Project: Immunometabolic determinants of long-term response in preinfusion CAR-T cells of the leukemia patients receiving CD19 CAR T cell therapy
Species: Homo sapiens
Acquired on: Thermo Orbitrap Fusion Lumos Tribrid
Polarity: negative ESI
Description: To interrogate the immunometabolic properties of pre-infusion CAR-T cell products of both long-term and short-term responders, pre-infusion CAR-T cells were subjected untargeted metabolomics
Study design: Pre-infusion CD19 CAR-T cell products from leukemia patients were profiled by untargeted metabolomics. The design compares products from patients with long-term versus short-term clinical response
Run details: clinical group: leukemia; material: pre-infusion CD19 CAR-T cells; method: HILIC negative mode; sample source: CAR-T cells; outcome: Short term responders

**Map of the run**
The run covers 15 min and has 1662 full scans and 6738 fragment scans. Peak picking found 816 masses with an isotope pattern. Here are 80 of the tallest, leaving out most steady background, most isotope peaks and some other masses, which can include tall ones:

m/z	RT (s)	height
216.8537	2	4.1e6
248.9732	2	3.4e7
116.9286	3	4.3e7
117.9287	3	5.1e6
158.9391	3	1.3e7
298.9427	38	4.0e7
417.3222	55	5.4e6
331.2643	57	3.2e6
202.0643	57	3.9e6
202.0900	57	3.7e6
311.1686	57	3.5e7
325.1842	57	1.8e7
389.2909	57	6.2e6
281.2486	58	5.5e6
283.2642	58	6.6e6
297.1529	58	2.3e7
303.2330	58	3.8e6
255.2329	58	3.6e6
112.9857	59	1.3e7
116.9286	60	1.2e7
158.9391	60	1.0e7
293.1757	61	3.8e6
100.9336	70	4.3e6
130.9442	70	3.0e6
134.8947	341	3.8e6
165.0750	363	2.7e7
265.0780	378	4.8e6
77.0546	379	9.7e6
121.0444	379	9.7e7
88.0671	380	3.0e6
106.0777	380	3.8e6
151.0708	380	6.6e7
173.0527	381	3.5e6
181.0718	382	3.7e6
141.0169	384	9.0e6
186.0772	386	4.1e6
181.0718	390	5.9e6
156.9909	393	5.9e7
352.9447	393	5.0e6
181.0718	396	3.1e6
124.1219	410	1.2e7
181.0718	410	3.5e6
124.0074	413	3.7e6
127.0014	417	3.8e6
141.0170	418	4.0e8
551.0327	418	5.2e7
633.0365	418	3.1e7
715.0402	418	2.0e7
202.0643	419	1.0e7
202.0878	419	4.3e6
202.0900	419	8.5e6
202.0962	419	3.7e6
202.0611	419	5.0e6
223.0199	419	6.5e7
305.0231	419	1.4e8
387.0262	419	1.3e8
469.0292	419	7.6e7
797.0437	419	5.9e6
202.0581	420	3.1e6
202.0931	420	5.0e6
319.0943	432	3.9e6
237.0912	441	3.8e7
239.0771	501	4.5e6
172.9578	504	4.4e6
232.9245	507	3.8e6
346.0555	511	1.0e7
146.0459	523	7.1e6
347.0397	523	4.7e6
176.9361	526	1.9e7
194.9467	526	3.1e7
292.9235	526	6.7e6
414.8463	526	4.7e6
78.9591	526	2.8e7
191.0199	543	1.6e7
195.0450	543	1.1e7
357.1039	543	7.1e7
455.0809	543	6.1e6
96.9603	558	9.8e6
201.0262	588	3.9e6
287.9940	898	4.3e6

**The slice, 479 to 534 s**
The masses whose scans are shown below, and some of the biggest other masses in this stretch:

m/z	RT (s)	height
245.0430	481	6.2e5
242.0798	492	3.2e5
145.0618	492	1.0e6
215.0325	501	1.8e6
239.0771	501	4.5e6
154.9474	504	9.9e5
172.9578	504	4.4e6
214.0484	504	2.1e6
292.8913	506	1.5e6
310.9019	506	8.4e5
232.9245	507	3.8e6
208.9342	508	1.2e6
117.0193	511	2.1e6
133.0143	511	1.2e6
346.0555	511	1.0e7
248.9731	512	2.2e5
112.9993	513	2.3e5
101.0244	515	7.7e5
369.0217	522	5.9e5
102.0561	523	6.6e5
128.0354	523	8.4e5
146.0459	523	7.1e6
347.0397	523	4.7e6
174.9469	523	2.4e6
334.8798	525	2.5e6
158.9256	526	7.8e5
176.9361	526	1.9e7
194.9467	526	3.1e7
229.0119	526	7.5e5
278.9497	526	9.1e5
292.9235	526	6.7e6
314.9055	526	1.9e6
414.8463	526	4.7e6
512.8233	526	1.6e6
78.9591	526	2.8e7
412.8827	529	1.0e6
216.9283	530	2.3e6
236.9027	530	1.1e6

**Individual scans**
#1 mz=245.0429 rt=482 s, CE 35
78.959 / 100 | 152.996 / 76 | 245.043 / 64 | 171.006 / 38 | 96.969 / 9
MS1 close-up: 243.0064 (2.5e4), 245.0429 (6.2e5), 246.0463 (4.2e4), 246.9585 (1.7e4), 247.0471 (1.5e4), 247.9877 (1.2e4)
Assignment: The ion is C6H14O8P-.
Peak formulas, by exact mass:
78.959 = O3P-
96.969 = H2O4P-
152.996 = C3H6O5P-
171.006 = C3H8O6P-
245.043 = C6H14O8P- (precursor)

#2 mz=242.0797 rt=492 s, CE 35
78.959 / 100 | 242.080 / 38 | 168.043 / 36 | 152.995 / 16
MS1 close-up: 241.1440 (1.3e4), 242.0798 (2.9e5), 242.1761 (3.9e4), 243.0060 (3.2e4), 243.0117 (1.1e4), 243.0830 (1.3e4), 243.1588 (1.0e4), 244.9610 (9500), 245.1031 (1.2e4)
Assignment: The ion is C7H17NO6P-.
Peak formulas, by exact mass:
78.959 = O3P-
152.995 = C3H6O5P-
168.043 = C4H11NO4P-
242.080 = C7H17NO6P- (precursor)

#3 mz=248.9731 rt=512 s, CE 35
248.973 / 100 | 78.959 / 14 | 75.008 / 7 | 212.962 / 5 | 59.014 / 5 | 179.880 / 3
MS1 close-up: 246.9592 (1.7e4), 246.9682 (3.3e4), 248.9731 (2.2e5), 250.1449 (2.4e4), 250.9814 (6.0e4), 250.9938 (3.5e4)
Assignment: Reads as inorganic or metal-containing ion.

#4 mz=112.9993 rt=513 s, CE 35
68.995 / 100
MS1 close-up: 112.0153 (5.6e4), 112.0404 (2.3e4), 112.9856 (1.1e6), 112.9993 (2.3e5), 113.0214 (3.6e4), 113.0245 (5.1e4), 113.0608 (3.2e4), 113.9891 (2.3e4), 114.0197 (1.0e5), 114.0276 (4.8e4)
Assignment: Best ion formula, uncertain: C3HN2O3-. This scan alone may not settle the call. Some main peaks are unassigned, so the spectrum may be mixed. The spectrum may be mixed.

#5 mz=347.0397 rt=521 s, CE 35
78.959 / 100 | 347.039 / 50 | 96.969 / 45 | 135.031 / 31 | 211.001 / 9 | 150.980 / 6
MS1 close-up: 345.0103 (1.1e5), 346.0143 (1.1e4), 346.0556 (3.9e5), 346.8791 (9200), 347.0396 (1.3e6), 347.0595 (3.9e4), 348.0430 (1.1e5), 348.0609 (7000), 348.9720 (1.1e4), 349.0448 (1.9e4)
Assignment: [M-H]- of Inosine-5'-monophosphate (C10H13N4O8P); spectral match. OP(=O)(O)OCC1OC(n2cnc3c(=O)[nH]cnc32)C(O)C1O.
Peak formulas, by exact mass:
78.959 = O3P- metaphosphate
96.969 = H2O4P- dihydrogen phosphate
135.031 = C5H3N4O-
150.980 = C3H4O5P-
211.001 = C5H8O7P-
347.039 = C10H12N4O8P- (precursor)

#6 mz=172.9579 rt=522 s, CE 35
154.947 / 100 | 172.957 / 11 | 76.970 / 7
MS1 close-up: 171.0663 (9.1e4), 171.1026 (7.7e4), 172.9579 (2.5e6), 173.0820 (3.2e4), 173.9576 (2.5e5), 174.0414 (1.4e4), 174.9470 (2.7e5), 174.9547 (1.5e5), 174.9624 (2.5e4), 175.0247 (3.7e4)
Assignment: Reads as inorganic or metal-containing ion.

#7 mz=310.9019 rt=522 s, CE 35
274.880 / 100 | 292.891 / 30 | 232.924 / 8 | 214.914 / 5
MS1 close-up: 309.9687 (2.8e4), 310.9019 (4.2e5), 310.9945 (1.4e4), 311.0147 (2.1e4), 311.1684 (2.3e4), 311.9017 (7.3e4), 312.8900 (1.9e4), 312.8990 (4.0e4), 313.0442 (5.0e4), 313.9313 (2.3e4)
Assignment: Reads as inorganic or metal-containing ion.

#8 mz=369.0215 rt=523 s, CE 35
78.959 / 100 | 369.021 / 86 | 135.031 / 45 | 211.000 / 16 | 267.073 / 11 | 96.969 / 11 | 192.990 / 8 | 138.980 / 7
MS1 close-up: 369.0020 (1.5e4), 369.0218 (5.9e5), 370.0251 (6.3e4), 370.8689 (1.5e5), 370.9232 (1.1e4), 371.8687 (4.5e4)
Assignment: Elutes with scan 5, and together they fit one molecule, C10H13N4O8P, as [M-H]- there and [M+Na-2H]- here. Likely Inosine-5'-monophosphate, O=c1nc[nH]c2c1ncn2C1OC(COP(=O)(O)O)C(O)C1O (C10H13N4O8P, [M+Na-2H]-). This ion alone may not settle the call.
Peak formulas, by exact mass:
78.959 = O3P- metaphosphate
96.969 = H2O4P- dihydrogen phosphate
267.073 = C10H11N4O5-
369.021 = C10H11N4NaO8P- (precursor)

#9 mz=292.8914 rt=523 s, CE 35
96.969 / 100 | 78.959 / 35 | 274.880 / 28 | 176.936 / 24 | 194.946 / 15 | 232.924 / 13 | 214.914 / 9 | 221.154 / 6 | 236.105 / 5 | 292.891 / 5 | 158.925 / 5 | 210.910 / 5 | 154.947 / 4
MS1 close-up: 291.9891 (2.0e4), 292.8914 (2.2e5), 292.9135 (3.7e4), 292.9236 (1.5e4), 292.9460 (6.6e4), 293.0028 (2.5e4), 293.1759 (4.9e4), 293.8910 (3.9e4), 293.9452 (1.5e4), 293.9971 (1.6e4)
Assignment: Reads as inorganic or metal-containing ion.

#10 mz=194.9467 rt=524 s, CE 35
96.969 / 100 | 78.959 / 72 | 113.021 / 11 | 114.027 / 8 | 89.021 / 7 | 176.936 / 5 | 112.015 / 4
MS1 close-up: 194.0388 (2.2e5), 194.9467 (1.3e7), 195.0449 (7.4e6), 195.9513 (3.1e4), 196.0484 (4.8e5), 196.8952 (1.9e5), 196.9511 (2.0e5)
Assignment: Reads as inorganic or metal-containing ion.

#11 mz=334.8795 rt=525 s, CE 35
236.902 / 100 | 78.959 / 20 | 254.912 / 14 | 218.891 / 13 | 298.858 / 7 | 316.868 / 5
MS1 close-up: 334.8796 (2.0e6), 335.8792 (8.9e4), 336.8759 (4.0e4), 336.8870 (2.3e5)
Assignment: Reads as inorganic or metal-containing ion.

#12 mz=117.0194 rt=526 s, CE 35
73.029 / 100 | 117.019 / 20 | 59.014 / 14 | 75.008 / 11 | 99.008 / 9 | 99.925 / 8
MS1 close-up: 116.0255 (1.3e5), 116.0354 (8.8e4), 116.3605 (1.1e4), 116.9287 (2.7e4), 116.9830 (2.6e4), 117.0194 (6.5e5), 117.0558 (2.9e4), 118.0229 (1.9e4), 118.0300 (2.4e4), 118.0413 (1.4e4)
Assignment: [M-H]- of C4H6O4; best candidate, uncertain: Succinic acid, O=C(O)CCC(=O)O.
Peak formulas, by exact mass:
59.014 = C2H3O2-
73.029 = C3H5O2-
75.008 = C2H3O3-
99.008 = C4H3O3-
117.019 = C4H5O4- (precursor)
Candidates for C4H6O4 [M-H]-, with the chance of each:
Succinic acid, O=C(O)CCC(=O)O 63%
something else 37%

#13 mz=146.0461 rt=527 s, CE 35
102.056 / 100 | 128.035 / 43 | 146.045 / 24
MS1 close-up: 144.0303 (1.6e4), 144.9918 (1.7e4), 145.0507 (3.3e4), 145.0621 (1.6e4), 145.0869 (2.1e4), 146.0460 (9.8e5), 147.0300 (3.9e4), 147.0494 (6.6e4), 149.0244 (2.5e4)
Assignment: [M-H]- of C5H9NO4; best candidate, uncertain: glutamic acid, NC(CCC(=O)O)C(=O)O.
Peak formulas, by exact mass:
102.056 = C4H8NO2-
128.035 = C5H6NO3-
146.045 = C5H8NO4- (precursor)
Candidates for C5H9NO4 [M-H]-, with the chance of each:
glutamic acid, NC(CCC(=O)O)C(=O)O 65%
something else 35%

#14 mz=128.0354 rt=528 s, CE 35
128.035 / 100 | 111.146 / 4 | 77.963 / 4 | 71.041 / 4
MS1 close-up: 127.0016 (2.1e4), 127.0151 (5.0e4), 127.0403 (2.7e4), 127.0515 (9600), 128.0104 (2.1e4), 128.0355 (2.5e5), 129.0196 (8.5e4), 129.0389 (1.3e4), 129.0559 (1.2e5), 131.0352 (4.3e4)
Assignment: Comes out with scan 13, whose fragments include this mass, so it may be a piece broken off in the ion source. From this scan alone: The ion is C5H6NO3-.

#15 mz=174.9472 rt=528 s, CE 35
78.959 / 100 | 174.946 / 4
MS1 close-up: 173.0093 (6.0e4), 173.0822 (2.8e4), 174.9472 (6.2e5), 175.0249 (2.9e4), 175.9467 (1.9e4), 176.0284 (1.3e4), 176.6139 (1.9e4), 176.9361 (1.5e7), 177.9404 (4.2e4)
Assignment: Reads as inorganic or metal-containing ion.

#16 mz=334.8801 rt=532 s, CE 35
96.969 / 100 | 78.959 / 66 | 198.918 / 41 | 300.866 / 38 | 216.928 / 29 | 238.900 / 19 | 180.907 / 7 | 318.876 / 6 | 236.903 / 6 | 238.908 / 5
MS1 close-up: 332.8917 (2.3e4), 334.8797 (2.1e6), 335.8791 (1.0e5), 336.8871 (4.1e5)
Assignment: Reads as inorganic or metal-containing ion.

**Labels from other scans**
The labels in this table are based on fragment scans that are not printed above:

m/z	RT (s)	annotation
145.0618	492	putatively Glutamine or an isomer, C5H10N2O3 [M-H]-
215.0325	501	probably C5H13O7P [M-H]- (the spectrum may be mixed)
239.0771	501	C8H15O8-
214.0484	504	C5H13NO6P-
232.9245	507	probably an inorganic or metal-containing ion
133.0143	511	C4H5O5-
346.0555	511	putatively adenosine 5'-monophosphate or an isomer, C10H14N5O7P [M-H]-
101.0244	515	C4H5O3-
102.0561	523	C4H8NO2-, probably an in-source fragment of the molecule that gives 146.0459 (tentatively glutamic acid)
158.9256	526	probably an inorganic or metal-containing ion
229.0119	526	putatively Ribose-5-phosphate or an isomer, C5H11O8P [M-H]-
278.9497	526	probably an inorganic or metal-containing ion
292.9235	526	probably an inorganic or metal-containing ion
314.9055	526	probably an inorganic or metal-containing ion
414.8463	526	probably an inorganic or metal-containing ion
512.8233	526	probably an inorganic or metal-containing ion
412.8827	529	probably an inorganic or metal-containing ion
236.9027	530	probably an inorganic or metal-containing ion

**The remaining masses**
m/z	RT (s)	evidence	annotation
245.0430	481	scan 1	C6H14O8P-
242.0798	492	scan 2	C7H17NO6P-
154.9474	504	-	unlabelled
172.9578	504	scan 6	probably an inorganic or metal-containing ion
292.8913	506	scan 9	probably an inorganic or metal-containing ion
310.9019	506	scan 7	probably an inorganic or metal-containing ion
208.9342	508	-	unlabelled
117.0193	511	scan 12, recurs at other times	tentatively Succinic acid, C4H6O4 [M-H]- (perhaps background, or a peak's tail)
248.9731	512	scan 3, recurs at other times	probably an inorganic or metal-containing ion (perhaps background, or a peak's tail)
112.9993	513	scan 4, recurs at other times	tentatively C3HN2O3- (the spectrum may be mixed) (perhaps background, or a peak's tail)
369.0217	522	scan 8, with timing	probably [M+Na-2H]- of the molecule that gives 347.0397 (putatively Inosine-5'-monophosphate)
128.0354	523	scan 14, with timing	C5H6NO3-, probably an in-source fragment of the molecule that gives 146.0459 (tentatively glutamic acid)
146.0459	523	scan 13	tentatively glutamic acid, C5H9NO4 [M-H]-
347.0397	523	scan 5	putatively Inosine-5'-monophosphate, C10H13N4O8P [M-H]-
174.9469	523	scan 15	probably an inorganic or metal-containing ion
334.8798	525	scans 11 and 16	probably an inorganic or metal-containing ion
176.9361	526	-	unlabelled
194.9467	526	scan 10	probably an inorganic or metal-containing ion
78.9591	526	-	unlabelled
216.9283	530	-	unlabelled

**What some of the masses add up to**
- At 523 s, 2 masses probably come from one molecule, putatively Inosine-5'-monophosphate (C10H13N4O8P): 347.0397 [M-H]- and 369.0217 [M+Na-2H]-.
- At 523 s, 3 masses probably come from one molecule, tentatively glutamic acid (C5H9NO4): 146.0459 [M-H]-, 102.0561 fragment and 128.0354 fragment.